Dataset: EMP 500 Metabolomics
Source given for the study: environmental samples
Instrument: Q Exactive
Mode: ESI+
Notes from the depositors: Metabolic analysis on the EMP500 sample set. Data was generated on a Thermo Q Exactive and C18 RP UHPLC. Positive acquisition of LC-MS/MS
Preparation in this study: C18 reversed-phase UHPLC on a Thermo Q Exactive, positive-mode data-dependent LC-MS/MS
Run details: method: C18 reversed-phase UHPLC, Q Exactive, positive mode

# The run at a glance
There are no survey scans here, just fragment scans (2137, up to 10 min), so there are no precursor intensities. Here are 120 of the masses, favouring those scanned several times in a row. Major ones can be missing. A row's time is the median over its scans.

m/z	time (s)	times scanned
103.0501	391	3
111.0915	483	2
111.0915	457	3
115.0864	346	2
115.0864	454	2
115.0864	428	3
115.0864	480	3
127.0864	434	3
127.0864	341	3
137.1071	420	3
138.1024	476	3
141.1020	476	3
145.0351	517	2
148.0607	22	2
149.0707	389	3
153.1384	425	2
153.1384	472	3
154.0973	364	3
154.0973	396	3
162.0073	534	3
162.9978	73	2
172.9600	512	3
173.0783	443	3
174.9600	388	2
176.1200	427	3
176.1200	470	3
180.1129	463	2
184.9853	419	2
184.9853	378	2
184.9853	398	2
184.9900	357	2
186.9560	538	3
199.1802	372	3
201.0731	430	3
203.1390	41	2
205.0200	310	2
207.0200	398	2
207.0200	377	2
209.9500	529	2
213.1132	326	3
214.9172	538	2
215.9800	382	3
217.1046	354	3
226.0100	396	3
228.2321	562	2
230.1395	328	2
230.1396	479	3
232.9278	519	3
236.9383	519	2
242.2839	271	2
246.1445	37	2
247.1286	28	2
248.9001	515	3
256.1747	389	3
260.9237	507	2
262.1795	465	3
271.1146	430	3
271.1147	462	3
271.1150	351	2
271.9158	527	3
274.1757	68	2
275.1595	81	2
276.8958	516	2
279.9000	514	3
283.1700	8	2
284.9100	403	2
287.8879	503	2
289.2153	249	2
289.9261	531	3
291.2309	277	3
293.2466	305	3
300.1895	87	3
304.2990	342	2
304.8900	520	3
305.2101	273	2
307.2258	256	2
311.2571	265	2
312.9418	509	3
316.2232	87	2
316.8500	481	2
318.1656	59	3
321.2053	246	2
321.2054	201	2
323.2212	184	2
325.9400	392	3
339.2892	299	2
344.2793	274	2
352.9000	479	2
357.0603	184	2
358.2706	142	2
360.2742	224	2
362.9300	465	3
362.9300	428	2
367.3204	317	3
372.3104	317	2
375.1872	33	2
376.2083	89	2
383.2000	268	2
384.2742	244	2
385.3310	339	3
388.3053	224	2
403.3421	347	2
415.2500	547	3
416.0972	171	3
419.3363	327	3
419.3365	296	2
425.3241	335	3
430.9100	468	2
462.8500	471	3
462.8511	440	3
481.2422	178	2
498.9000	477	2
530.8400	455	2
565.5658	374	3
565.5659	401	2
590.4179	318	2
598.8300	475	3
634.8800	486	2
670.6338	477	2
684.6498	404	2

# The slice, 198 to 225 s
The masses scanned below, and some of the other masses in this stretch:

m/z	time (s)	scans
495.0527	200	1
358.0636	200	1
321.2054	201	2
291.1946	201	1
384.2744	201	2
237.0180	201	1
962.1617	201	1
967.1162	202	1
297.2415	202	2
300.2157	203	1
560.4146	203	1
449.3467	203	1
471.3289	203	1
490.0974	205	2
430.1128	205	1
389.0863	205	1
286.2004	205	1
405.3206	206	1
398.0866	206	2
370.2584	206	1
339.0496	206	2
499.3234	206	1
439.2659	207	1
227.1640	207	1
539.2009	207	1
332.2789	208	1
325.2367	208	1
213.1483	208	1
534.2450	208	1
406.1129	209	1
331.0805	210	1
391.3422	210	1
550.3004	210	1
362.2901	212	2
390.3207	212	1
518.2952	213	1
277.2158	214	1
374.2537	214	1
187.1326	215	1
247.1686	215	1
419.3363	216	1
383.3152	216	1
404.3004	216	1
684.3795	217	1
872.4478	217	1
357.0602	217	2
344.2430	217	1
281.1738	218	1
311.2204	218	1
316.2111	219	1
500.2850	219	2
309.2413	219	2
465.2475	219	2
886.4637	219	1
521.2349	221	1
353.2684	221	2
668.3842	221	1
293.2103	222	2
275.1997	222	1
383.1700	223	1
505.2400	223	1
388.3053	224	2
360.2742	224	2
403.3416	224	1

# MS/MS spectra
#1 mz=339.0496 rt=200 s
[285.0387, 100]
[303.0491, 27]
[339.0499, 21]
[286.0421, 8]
Ion formula probably C18H11O7+. (p = 0.89).
Fragment ions: 339.0499 = precursor; 285.0387 = C15H9O6+ (loss of C3H2O)

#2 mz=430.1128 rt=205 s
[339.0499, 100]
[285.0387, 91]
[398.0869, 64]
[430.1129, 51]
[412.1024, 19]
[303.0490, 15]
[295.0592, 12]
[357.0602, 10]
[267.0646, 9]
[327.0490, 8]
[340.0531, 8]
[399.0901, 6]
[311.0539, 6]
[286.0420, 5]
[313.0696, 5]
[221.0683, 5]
Ion formula C21H20NO9+; adduct and structure open. (p = 0.98).
Fragment ions: 430.1129 = precursor; 412.1024 = C21H18NO8+ (loss of H2O); 398.0869 = C20H16NO8+ (loss of CH4O); 357.0602 = C18H13O8+ (loss of C3H7NO); 339.0499 = C18H11O7+ (loss of C3H9NO2); 327.0490 = C17H11O7+ (loss of C4H9NO2); 313.0696 = C17H13O6+ (loss of C4H7NO3); 311.0539 = C17H11O6+ (loss of C4H9NO3); 303.0490 = C15H11O7+ (loss of C6H9NO2); 295.0592 = C17H11O5+ (loss of C4H9NO4); 285.0387 = C15H9O6+ (loss of C6H11NO3); 267.0646 = C16H11O4+ (loss of C5H9NO5)

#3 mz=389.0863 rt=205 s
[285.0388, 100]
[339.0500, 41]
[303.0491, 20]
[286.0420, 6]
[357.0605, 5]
[M+H]+ of C19H16O9; probably 9'-methylprotocetraric acid, COCc1c(O)c(C(=O)O)c(C)c2c1OC(=O)c1c(C)cc(O)c(C=O)c1O2 or a near isomer. (p = 0.76).
Fragment ions: 357.0605 = C18H13O8+ (loss of CH4O); 339.0500 = C18H11O7+; 303.0491 = C15H11O7+ (loss of C4H6O2); 285.0388 = C15H9O6+ (loss of C4H8O3)
Chance of each structure for C19H16O9 [M+H]+: 9'-methylprotocetraric acid, COCc1c(O)c(C(=O)O)c(C)c2c1OC(=O)c1c(C)cc(O)c(C=O)c1O2, p=0.43; something else, p=0.57

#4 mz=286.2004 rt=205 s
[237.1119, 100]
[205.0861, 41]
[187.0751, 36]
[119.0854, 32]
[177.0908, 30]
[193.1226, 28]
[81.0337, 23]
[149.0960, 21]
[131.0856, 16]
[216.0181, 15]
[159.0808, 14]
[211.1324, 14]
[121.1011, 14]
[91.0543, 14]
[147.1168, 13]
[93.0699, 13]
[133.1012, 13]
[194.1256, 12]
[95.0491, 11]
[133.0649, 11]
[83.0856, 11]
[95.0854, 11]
Ion formula probably C15H28NO4+. A better scan would help confirm this. (p = 0.79).
Fragment ions: 211.1324 = C12H19O3+ (loss of C3H9NO); 193.1226 = C12H17O2+; 149.0960 = C10H13O+; 147.1168 = C11H15+; 133.1012 = C10H13+; 133.0649 = C9H9O+; 131.0856 = C10H11+; 121.1011 = C9H13+ (loss of C6H15NO4); 119.0854 = C9H11+; 95.0854 = C7H11+ (loss of C8H17NO4); 95.0491 = C6H7O+ (loss of C9H21NO3); 93.0699 = C7H9+ (loss of C8H19NO4); 91.0543 = C7H7+; 83.0856 = C6H11+; 81.0337 = C5H5O+

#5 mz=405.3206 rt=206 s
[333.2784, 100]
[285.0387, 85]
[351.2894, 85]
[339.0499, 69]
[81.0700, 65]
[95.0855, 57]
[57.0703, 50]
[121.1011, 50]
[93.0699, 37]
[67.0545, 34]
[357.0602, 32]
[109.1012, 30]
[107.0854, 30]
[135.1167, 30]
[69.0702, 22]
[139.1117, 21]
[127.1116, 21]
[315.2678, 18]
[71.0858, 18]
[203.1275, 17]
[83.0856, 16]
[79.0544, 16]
Ion C22H45O6+, likely [M+H]+ of C22H44O6; structure open. (p = 0.95).
Fragment ions: 351.2894 = C22H39O3+ (loss of 3 H2O); 333.2784 = C22H37O2+; 315.2678 = C22H35O+; 203.1275 = C10H19O4+; 139.1117 = C9H15O+; 135.1167 = C10H15+; 127.1116 = C8H15O+; 121.1011 = C9H13+; 109.1012 = C8H13+; 107.0854 = C8H11+; 95.0855 = C7H11+; 93.0699 = C7H9+; 83.0856 = C6H11+; 81.0700 = C6H9+; 79.0544 = C6H7+; 71.0858 = C5H11+; 69.0702 = C5H9+; 67.0545 = C5H7+; 57.0703 = C4H9+
Chance of each structure for C22H44O6 [M+H]+: CCCCCCCC(O)C(O)CCC(O)C(O)CCCCCCCCC(=O)O (in silico), p=0.07; 3,5,10,14,15-pentahydroxy-12,16-dimethylicosan-2-one, CCCCC(C)C(O)C(O)CC(C)CC(O)CCCCC(O)CC(O)C(C)=O, p=0.07; 9,10,12,13-tetrahydroxydocosanoic acid, CCCCCCCCCC(O)C(O)CC(O)C(O)CCCCCCCC(=O)O, p=0.07; something else, p=0.79

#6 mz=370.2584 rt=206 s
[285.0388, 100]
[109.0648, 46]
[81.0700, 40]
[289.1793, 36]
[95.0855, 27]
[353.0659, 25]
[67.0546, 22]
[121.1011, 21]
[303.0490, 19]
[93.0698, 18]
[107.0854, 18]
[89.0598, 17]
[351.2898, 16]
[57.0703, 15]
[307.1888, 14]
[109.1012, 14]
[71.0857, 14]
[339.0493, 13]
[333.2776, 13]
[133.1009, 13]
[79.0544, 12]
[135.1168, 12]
Ion C20H36NO5+, likely [M+NH4]+ of C20H32O5; structure open. (p = 0.89).
Fragment ions: 307.1888 = C18H27O4+; 289.1793 = C18H25O3+; 135.1168 = C10H15+; 133.1009 = C10H13+; 121.1011 = C9H13+; 109.1012 = C8H13+; 109.0648 = C7H9O+; 107.0854 = C8H11+; 95.0855 = C7H11+; 93.0698 = C7H9+; 81.0700 = C6H9+; 79.0544 = C6H7+; 71.0857 = C5H11+; 67.0546 = C5H7+; 57.0703 = C4H9+

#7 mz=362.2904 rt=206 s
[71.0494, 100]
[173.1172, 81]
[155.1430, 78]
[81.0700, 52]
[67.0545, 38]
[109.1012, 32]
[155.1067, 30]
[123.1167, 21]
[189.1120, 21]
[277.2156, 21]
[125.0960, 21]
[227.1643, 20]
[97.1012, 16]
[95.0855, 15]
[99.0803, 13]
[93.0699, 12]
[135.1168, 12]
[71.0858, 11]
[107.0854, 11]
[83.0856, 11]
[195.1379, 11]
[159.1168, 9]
Tentatively the lipid FA 19:1;O3 (C19H36O5, [M+NH4]+). (p = 0.65).
Fragment ions: 277.2156 = C18H29O2+; 195.1379 = C12H19O2+; 189.1120 = C9H17O4+ (loss of C10H23NO); 173.1172 = C9H17O3+ (loss of C10H23NO2); 159.1168 = C12H15+; 155.1430 = C10H19O+; 155.1067 = C9H15O2+; 135.1168 = C10H15+; 125.0960 = C8H13O+; 123.1167 = C9H15+; 109.1012 = C8H13+; 107.0854 = C8H11+; 99.0803 = C6H11O+; 97.1012 = C7H13+; 95.0855 = C7H11+; 93.0699 = C7H9+; 83.0856 = C6H11+; 81.0700 = C6H9+; 71.0858 = C5H11+; 71.0494 = C4H7O+; 67.0545 = C5H7+

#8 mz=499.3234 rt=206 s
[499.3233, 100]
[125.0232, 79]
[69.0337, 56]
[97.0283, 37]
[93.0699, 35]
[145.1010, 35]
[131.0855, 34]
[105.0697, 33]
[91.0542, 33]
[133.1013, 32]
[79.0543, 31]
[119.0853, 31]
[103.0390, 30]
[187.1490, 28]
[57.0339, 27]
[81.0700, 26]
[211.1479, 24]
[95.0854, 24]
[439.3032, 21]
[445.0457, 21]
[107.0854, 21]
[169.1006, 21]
Ion C25H48NaO8+, likely [M+Na]+ of C25H48O8; structure open. A better scan would help confirm this. (p = 0.84).
Fragment ions: 499.3233 = precursor; 439.3032 = C23H44NaO6+ (loss of C2H4O2); 211.1479 = C16H19+; 187.1490 = C14H19+; 169.1006 = C13H13+; 145.1010 = C11H13+; 133.1013 = C10H13+; 131.0855 = C10H11+; 125.0232 = C6H5O3+; 119.0853 = C9H11+; 107.0854 = C8H11+; 105.0697 = C8H9+; 103.0390 = C4H7O3+; 97.0283 = C5H5O2+; 95.0854 = C7H11+; 93.0699 = C7H9+; 91.0542 = C7H7+; 81.0700 = C6H9+; 79.0543 = C6H7+; 69.0337 = C4H5O+; 57.0339 = C3H5O+
Chance of each structure for C25H48O8 [M+Na]+: Tetrasclerol A, CCCCCCCCC(O)C(O)CCC(O)C(O)CCCC(CCCCC(=O)O)OC(C)=O, p=0.18; something else, p=0.82

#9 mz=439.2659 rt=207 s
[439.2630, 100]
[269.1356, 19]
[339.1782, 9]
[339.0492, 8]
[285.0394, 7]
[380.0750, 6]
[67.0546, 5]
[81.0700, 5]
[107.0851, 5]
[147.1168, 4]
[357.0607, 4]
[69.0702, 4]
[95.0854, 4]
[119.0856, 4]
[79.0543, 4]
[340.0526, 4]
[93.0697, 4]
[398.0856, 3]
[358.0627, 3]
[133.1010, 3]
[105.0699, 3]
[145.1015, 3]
Small ions: 147.1168 C11H15+, 145.1015 C11H13+, 133.1010 C10H13+, 119.0856 C9H11+, 107.0851 C8H11+, 105.0699 C8H9+, 95.0854 C7H11+, 93.0697 C7H9+, 81.0700 C6H9+, 79.0543 C6H7+, 69.0702 C5H9+, 67.0546 C5H7+.

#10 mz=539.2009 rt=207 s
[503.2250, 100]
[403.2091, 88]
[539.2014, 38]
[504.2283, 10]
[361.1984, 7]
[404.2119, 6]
Ion C25H37ClNaO9+, likely [M+Na]+ of C25H37ClO9; structure open. (p = 0.94).
Fragment ions: 539.2014 = precursor; 503.2250 = C25H36NaO9+ (loss of HCl); 361.1984 = C19H30NaO5+ (loss of C6H7ClO4)

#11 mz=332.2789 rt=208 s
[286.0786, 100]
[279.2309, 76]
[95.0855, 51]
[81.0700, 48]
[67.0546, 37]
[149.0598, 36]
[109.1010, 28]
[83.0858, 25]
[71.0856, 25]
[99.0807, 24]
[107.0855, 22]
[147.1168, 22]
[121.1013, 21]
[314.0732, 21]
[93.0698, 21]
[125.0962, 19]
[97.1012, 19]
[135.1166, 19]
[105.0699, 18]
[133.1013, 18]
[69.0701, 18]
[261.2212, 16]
Ion formula probably C18H38NO4+. (p = 0.83).
Fragment ions: 279.2309 = C18H31O2+ (loss of 2 H2O + NH3); 261.2212 = C18H29O+; 147.1168 = C11H15+; 135.1166 = C10H15+; 133.1013 = C10H13+; 125.0962 = C8H13O+; 121.1013 = C9H13+; 109.1010 = C8H13+; 107.0855 = C8H11+; 105.0699 = C8H9+; 99.0807 = C6H11O+; 97.1012 = C7H13+; 95.0855 = C7H11+; 93.0698 = C7H9+; 83.0858 = C6H11+; 81.0700 = C6H9+; 71.0856 = C5H11+; 69.0701 = C5H9+; 67.0546 = C5H7+

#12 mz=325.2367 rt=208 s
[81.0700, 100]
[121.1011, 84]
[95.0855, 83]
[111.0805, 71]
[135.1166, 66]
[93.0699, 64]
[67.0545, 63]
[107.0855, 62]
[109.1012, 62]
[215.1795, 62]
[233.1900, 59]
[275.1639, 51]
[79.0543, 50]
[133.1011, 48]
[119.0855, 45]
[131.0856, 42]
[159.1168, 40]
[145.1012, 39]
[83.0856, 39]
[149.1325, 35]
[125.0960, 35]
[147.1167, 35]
Tentatively the lipid MG 16:3 (C19H32O4, [M+H]+). (p = 0.72).
Fragment ions: 233.1900 = C16H25O+ (loss of C3H8O3); 215.1795 = C16H23+; 159.1168 = C12H15+; 149.1325 = C11H17+ (loss of C8H16O4); 147.1167 = C11H15+ (loss of C8H18O4); 145.1012 = C11H13+; 135.1166 = C10H15+ (loss of C9H18O4); 133.1011 = C10H13+ (loss of C9H20O4); 131.0856 = C10H11+; 125.0960 = C8H13O+; 121.1011 = C9H13+; 119.0855 = C9H11+; 111.0805 = C7H11O+; 109.1012 = C8H13+; 107.0855 = C8H11+; 95.0855 = C7H11+; 93.0699 = C7H9+; 83.0856 = C6H11+; 81.0700 = C6H9+; 79.0543 = C6H7+; 67.0545 = C5H7+

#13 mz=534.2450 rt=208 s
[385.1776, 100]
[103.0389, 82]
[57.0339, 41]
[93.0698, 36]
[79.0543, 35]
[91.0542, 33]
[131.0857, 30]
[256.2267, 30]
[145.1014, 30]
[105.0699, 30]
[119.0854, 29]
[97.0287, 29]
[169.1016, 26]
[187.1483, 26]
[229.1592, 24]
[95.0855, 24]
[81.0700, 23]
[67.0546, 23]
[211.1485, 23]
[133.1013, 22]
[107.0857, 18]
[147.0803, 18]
Elutes with scan 10, and the two masses fit one molecule, C25H37ClO9, as [M+Na]+ there and [M+NH4]+ here. So this ion is probably C25H41ClNO9+.
Fragment ions: 385.1776 = C20H30ClO5+ (loss of C5H11NO4); 256.2267 = C15H30NO2+; 229.1592 = C16H21O+; 211.1485 = C16H19+; 187.1483 = C14H19+; 169.1016 = C13H13+; 147.0803 = C10H11O+; 145.1014 = C11H13+; 133.1013 = C10H13+; 131.0857 = C10H11+; 119.0854 = C9H11+; 107.0857 = C8H11+; 105.0699 = C8H9+; 103.0389 = C4H7O3+; 97.0287 = C5H5O2+; 95.0855 = C7H11+; 93.0698 = C7H9+; 91.0542 = C7H7+; 81.0700 = C6H9+; 79.0543 = C6H7+; 67.0546 = C5H7+; 57.0339 = C3H5O+

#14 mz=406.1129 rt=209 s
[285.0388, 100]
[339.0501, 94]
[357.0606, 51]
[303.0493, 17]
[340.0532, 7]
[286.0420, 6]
Appears at about the same time as scan 3, and together they fit one molecule, C19H16O9, as [M+H]+ there and [M+NH4]+ here. Tentatively 9'-methylprotocetraric acid, COCc1c(O)c(C(=O)O)c(C)c2c1OC(=O)c1c(C)cc(O)c(C=O)c1O2 (C19H16O9, [M+NH4]+). (p = 0.52).
Fragment ions: 357.0606 = C18H13O8+; 339.0501 = C18H11O7+; 303.0493 = C15H11O7+ (loss of C4H9NO2); 285.0388 = C15H9O6+ (loss of C4H11NO3)
Chance of each structure for C19H16O9 [M+NH4]+: 9'-methylprotocetraric acid, COCc1c(O)c(C(=O)O)c(C)c2c1OC(=O)c1c(C)cc(O)c(C=O)c1O2, p=0.52; something else, p=0.48

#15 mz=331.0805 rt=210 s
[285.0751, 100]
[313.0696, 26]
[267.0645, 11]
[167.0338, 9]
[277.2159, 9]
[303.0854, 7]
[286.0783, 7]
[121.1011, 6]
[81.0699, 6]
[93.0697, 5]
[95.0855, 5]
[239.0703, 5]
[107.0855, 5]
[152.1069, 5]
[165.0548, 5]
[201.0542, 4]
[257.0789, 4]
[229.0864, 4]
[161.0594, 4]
Ion formula C17H15O7+; adduct and structure open. (p = 1.00).
Fragment ions: 313.0696 = C17H13O6+ (loss of H2O); 303.0854 = C16H15O6+ (loss of CO); 285.0751 = C16H13O5+ (loss of CH2O2); 267.0645 = C16H11O4+ (loss of CH2O2 + H2O); 239.0703 = C15H11O3+ (loss of C2H4O4); 229.0864 = C14H13O3+ (loss of C3H2O4); 201.0542 = C12H9O3+ (loss of C5H6O4); 167.0338 = C8H7O4+ (loss of C9H8O3); 165.0548 = C9H9O3+ (loss of C8H6O4); 161.0594 = C10H9O2+ (loss of C7H6O5); 93.0697 = C7H9+; 81.0699 = C6H9+

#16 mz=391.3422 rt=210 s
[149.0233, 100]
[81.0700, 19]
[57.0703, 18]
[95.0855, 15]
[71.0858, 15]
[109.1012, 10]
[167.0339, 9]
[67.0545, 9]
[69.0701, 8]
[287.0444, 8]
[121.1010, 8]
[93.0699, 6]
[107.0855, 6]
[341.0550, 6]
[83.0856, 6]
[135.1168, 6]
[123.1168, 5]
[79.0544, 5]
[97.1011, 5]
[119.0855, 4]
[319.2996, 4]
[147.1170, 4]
Small ions: 135.1168 C10H15+, 123.1168 C9H15+, 121.1010 C9H13+, 109.1012 C8H13+, 107.0855 C8H11+, 95.0855 C7H11+, 93.0699 C7H9+, 83.0856 C6H11+, 81.0700 C6H9+, 71.0858 C5H11+, 69.0701 C5H9+, 67.0545 C5H7+, 57.0703 C4H9+. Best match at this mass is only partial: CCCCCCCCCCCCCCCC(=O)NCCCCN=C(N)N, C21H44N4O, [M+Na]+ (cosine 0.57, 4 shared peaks).

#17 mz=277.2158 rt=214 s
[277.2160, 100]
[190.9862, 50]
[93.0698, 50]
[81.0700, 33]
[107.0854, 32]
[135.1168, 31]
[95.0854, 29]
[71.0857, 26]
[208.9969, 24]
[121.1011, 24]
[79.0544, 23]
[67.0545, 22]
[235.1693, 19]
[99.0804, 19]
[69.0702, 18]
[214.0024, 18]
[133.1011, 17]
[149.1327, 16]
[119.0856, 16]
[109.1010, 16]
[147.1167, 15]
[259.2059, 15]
Ion formula C18H29O2+; adduct and structure open. (p = 1.00).
Fragment ions: 277.2160 = precursor; 259.2059 = C18H27O+ (loss of H2O); 235.1693 = C15H23O2+ (loss of C3H6); 149.1327 = C11H17+ (loss of C7H12O2); 147.1167 = C11H15+ (loss of C7H14O2); 135.1168 = C10H15+ (loss of C8H14O2); 133.1011 = C10H13+ (loss of C8H16O2); 121.1011 = C9H13+ (loss of C9H16O2); 119.0856 = C9H11+ (loss of C9H18O2); 109.1010 = C8H13+ (loss of C10H16O2); 107.0854 = C8H11+ (loss of C10H18O2); 99.0804 = C6H11O+ (loss of C12H18O); 95.0854 = C7H11+ (loss of C11H18O2); 93.0698 = C7H9+ (loss of C11H20O2); 81.0700 = C6H9+ (loss of C12H20O2); 79.0544 = C6H7+ (loss of C12H22O2); 71.0857 = C5H11+; 69.0702 = C5H9+; 67.0545 = C5H7+

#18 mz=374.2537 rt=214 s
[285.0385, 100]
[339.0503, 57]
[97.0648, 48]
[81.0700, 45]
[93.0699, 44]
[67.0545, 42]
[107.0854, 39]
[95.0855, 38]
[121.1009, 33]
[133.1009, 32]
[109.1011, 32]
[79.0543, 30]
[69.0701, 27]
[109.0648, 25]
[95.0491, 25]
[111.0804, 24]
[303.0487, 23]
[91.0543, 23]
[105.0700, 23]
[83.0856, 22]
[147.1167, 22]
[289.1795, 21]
Ion C19H36NO6+, likely [M+NH4]+ of C19H32O6; structure open. A better scan would help confirm this. (p = 0.91).
Fragment ions: 289.1795 = C18H25O3+; 147.1167 = C11H15+; 133.1009 = C10H13+; 121.1009 = C9H13+; 111.0804 = C7H11O+; 109.1011 = C8H13+; 109.0648 = C7H9O+; 107.0854 = C8H11+; 105.0700 = C8H9+; 97.0648 = C6H9O+; 95.0855 = C7H11+; 95.0491 = C6H7O+; 93.0699 = C7H9+; 91.0543 = C7H7+; 83.0856 = C6H11+; 81.0700 = C6H9+; 79.0543 = C6H7+; 69.0701 = C5H9+; 67.0545 = C5H7+

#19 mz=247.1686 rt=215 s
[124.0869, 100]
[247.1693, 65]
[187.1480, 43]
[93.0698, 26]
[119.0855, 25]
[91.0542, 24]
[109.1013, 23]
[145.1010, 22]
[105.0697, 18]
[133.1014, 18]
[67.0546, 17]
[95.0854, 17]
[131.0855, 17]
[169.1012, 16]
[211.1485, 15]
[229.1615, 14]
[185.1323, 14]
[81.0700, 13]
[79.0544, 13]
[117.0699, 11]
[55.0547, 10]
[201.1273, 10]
Ion formula C16H23O2+; adduct and structure open. (p = 1.00).
Fragment ions: 247.1693 = precursor; 211.1485 = C16H19+ (loss of 2 H2O); 201.1273 = C14H17O+ (loss of C2H6O); 187.1480 = C14H19+ (loss of C2H4O2); 185.1323 = C14H17+ (loss of C2H6O2); 169.1012 = C13H13+; 145.1010 = C11H13+ (loss of C5H10O2); 133.1014 = C10H13+ (loss of C6H10O2); 131.0855 = C10H11+ (loss of C6H12O2); 119.0855 = C9H11+ (loss of C7H12O2); 117.0699 = C9H9+ (loss of C7H14O2); 109.1013 = C8H13+ (loss of C8H10O2); 105.0697 = C8H9+ (loss of C8H14O2); 95.0854 = C7H11+ (loss of C9H12O2); 93.0698 = C7H9+ (loss of C9H14O2); 91.0542 = C7H7+ (loss of C9H16O2); 81.0700 = C6H9+ (loss of C10H14O2); 79.0544 = C6H7+ (loss of C10H16O2); 67.0546 = C5H7+ (loss of C11H16O2); 55.0547 = C4H7+ (loss of C12H16O2)

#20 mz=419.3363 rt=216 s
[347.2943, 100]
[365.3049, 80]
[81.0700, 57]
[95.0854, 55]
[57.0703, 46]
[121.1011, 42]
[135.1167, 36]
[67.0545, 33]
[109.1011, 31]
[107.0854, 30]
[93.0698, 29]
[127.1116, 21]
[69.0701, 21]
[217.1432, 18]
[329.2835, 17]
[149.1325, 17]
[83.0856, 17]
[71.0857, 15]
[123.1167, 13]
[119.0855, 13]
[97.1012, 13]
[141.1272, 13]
Ion formula probably C23H47O6+. This ion alone may not settle the call. (p = 0.72).
Fragment ions: 365.3049 = C23H41O3+ (loss of 3 H2O); 347.2943 = C23H39O2+; 329.2835 = C23H37O+; 217.1432 = C11H21O4+; 149.1325 = C11H17+; 141.1272 = C9H17O+; 135.1167 = C10H15+; 127.1116 = C8H15O+; 123.1167 = C9H15+; 121.1011 = C9H13+; 119.0855 = C9H11+; 109.1011 = C8H13+; 107.0854 = C8H11+; 97.1012 = C7H13+; 95.0854 = C7H11+; 93.0698 = C7H9+; 83.0856 = C6H11+; 81.0700 = C6H9+; 71.0857 = C5H11+; 69.0701 = C5H9+; 67.0545 = C5H7+; 57.0703 = C4H9+

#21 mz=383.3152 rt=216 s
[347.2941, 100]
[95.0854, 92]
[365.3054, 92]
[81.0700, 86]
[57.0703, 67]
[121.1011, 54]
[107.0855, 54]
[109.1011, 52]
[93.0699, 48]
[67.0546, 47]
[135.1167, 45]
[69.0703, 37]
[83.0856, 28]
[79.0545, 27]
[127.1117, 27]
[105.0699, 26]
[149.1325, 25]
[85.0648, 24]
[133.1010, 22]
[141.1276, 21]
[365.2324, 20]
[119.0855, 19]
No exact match. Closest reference: FA 18:1;O2 ([M+H]+ 315.2530), shifted by +68.0626 (+C5H8). So [M+H]+ of C23H42O4. The scaffold is a hypothesis.
Fragment ions: 347.2941 = C23H39O2+ (loss of 2 H2O); 149.1325 = C11H17+; 135.1167 = C10H15+; 121.1011 = C9H13+; 119.0855 = C9H11+; 109.1011 = C8H13+; 107.0855 = C8H11+; 105.0699 = C8H9+; 95.0854 = C7H11+; 93.0699 = C7H9+; 85.0648 = C5H9O+; 83.0856 = C6H11+; 81.0700 = C6H9+; 79.0545 = C6H7+; 69.0703 = C5H9+; 67.0546 = C5H7+; 57.0703 = C4H9+

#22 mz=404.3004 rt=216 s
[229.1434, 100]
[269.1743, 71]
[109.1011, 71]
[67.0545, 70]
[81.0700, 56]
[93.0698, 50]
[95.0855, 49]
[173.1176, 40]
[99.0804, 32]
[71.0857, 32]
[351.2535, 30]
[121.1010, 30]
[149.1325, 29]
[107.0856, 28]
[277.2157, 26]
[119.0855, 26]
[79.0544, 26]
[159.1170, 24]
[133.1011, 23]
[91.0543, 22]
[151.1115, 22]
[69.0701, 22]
Ion C21H42NO6+, likely [M+NH4]+ of C21H38O6; structure open. (p = 0.97).
Fragment ions: 351.2535 = C21H35O4+ (loss of 2 H2O + NH3); 277.2157 = C18H29O2+; 229.1434 = C12H21O4+ (loss of C9H21NO2); 173.1176 = C9H17O3+; 159.1170 = C12H15+; 151.1115 = C10H15O+; 149.1325 = C11H17+; 133.1011 = C10H13+; 121.1010 = C9H13+; 119.0855 = C9H11+; 109.1011 = C8H13+; 107.0856 = C8H11+; 99.0804 = C6H11O+; 95.0855 = C7H11+; 93.0698 = C7H9+; 91.0543 = C7H7+; 81.0700 = C6H9+; 79.0544 = C6H7+; 71.0857 = C5H11+; 69.0701 = C5H9+; 67.0545 = C5H7+

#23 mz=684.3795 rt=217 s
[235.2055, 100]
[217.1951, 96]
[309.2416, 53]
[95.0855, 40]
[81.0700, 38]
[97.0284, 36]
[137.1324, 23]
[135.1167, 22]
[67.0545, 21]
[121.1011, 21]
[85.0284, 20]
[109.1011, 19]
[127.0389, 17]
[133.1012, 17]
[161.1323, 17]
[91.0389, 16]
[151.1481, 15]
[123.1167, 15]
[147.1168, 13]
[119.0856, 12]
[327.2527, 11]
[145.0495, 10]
Small ions: 161.1323 C12H17+, 151.1481 C11H19+, 147.1168 C11H15+, 137.1324 C10H17+, 135.1167 C10H15+, 133.1012 C10H13+, 123.1167 C9H15+, 121.1011 C9H13+, 119.0856 C9H11+, 109.1011 C8H13+, 95.0855 C7H11+, 91.0389 C3H7O3+, 85.0284 C4H5O2+, 81.0700 C6H9+, 67.0545 C5H7+. Formula candidates: C31H58NO15+ 0.14.

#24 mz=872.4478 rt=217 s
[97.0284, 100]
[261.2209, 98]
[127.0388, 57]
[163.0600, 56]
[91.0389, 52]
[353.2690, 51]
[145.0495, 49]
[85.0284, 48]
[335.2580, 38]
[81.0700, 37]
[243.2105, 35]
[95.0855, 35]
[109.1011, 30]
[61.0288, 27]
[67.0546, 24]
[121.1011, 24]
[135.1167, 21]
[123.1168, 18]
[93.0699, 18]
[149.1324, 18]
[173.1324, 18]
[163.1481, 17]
Ion C39H70NO20+, likely [M+NH4]+ of C39H66O20; structure open. (p = 0.76).
Fragment ions: 353.2690 = C21H37O4+; 335.2580 = C21H35O3+; 261.2209 = C18H29O+; 243.2105 = C18H27+; 173.1324 = C13H17+; 163.1481 = C12H19+; 163.0600 = C6H11O5+; 149.1324 = C11H17+; 145.0495 = C6H9O4+; 135.1167 = C10H15+; 127.0388 = C6H7O3+; 123.1168 = C9H15+; 121.1011 = C9H13+; 109.1011 = C8H13+; 97.0284 = C5H5O2+; 95.0855 = C7H11+; 93.0699 = C7H9+; 91.0389 = C3H7O3+; 85.0284 = C4H5O2+; 81.0700 = C6H9+; 67.0546 = C5H7+; 61.0288 = C2H5O2+

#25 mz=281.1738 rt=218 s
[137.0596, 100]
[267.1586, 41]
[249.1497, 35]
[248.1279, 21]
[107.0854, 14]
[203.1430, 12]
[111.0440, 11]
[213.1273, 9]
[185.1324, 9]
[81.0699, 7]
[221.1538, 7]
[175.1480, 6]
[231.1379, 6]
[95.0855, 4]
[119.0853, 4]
Ion C16H25O4+, likely [M+H]+ of C16H24O4; structure open. (p = 0.86).
Fragment ions: 267.1586 = C15H23O4+ (loss of CH2); 249.1497 = C15H21O3+ (loss of CH4O); 231.1379 = C15H19O2+; 221.1538 = C14H21O2+ (loss of C2H4O2); 213.1273 = C15H17O+; 203.1430 = C14H19O+ (loss of C2H6O3); 185.1324 = C14H17+; 175.1480 = C13H19+ (loss of C3H6O4); 137.0596 = C8H9O2+ (loss of C8H16O2); 119.0853 = C9H11+ (loss of C7H14O4); 111.0440 = C6H7O2+ (loss of C10H18O2); 107.0854 = C8H11+ (loss of C8H14O4); 95.0855 = C7H11+ (loss of C9H14O4); 81.0699 = C6H9+

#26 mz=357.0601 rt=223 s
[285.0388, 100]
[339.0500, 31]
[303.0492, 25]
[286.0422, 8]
Ion formula C18H13O8+; adduct and structure open. (p = 1.00).
Fragment ions: 339.0500 = C18H11O7+ (loss of H2O); 303.0492 = C15H11O7+ (loss of C3H2O); 285.0388 = C15H9O6+ (loss of C3H4O2)

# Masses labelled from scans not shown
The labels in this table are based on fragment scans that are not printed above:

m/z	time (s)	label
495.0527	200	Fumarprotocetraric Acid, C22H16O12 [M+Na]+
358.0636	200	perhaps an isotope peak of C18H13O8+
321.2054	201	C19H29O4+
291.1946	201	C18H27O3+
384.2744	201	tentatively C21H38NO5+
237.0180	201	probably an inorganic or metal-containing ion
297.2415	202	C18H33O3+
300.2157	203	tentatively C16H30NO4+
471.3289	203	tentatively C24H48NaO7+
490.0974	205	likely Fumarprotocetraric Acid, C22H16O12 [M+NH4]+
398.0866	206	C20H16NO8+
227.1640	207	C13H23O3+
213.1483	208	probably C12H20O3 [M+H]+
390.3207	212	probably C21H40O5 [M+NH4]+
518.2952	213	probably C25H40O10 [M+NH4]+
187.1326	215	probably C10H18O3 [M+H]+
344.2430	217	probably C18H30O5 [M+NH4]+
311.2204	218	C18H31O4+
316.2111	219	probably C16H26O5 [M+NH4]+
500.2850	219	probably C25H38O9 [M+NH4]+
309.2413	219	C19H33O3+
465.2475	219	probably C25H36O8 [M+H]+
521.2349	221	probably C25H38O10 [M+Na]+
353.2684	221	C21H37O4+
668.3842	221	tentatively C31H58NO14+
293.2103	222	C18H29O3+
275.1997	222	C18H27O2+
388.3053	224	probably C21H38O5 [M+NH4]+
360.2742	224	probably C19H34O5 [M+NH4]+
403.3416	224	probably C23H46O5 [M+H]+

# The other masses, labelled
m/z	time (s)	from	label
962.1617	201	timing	probably [2M+NH4]+ of the molecule that gives 490.0974 (likely Fumarprotocetraric Acid)
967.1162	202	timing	probably [2M+Na]+ of the molecule that gives 495.0527 (Fumarprotocetraric Acid)
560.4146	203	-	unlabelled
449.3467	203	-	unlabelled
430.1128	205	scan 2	C21H20NO9+
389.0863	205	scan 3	likely 9'-methylprotocetraric acid or an isomer, C19H16O9 [M+H]+
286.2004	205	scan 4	tentatively C15H28NO4+
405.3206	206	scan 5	probably C22H44O6 [M+H]+
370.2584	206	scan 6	probably C20H32O5 [M+NH4]+
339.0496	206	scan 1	tentatively C18H11O7+
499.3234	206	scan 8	probably C25H48O8 [M+Na]+
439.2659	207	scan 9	unlabelled
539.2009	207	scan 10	probably C25H37ClO9 [M+Na]+
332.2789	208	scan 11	tentatively C18H38NO4+
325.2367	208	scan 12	tentatively MG 16:3, C19H32O4 [M+H]+
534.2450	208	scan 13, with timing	probably [M+NH4]+ of the molecule that gives 539.2009 (C25H37ClO9)
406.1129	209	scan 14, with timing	probably [M+NH4]+ of the molecule that gives 389.0863 (likely 9'-methylprotocetraric acid or an isomer)
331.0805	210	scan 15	C17H15O7+
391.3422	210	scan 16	unlabelled
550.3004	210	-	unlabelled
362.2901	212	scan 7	tentatively FA 19:1;O3, C19H36O5 [M+NH4]+
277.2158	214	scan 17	C18H29O2+
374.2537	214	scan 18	probably C19H32O6 [M+NH4]+
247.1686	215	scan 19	C16H23O2+
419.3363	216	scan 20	tentatively C23H47O6+
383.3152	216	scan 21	probably C23H42O4 [M+H]+
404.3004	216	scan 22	probably C21H38O6 [M+NH4]+
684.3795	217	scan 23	unlabelled
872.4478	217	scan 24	probably C39H66O20 [M+NH4]+
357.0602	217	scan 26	C18H13O8+
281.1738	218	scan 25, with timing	probably [M+H-H2O]+ of the molecule that gives 316.2111 (C16H26O5)
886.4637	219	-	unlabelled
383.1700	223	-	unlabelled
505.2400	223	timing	probably [M+Na]+ of the molecule that gives 500.2850 (C25H38O9)

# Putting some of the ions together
- At 200 s, 2 masses probably come from one molecule, Fumarprotocetraric Acid (C22H16O12): 495.0527 [M+Na]+ and 967.1162 [2M+Na]+.
- At 205 s, 2 masses probably come from one molecule, likely Fumarprotocetraric Acid (C22H16O12): 490.0974 [M+NH4]+ and 962.1617 [2M+NH4]+.
- At 205 s, 2 masses probably come from one molecule, likely 9'-methylprotocetraric acid or an isomer (C19H16O9): 389.0863 [M+H]+ and 406.1129 [M+NH4]+.
- At 207 s, 2 masses probably come from one molecule, C25H37ClO9: 539.2009 [M+Na]+ and 534.2450 [M+NH4]+.
- At 219 s, 2 masses probably come from one molecule, C16H26O5: 316.2111 [M+NH4]+ and 281.1738 [M+H-H2O]+.
- At 219 s, 2 masses probably come from one molecule, C25H38O9: 500.2850 [M+NH4]+ and 505.2400 [M+Na]+.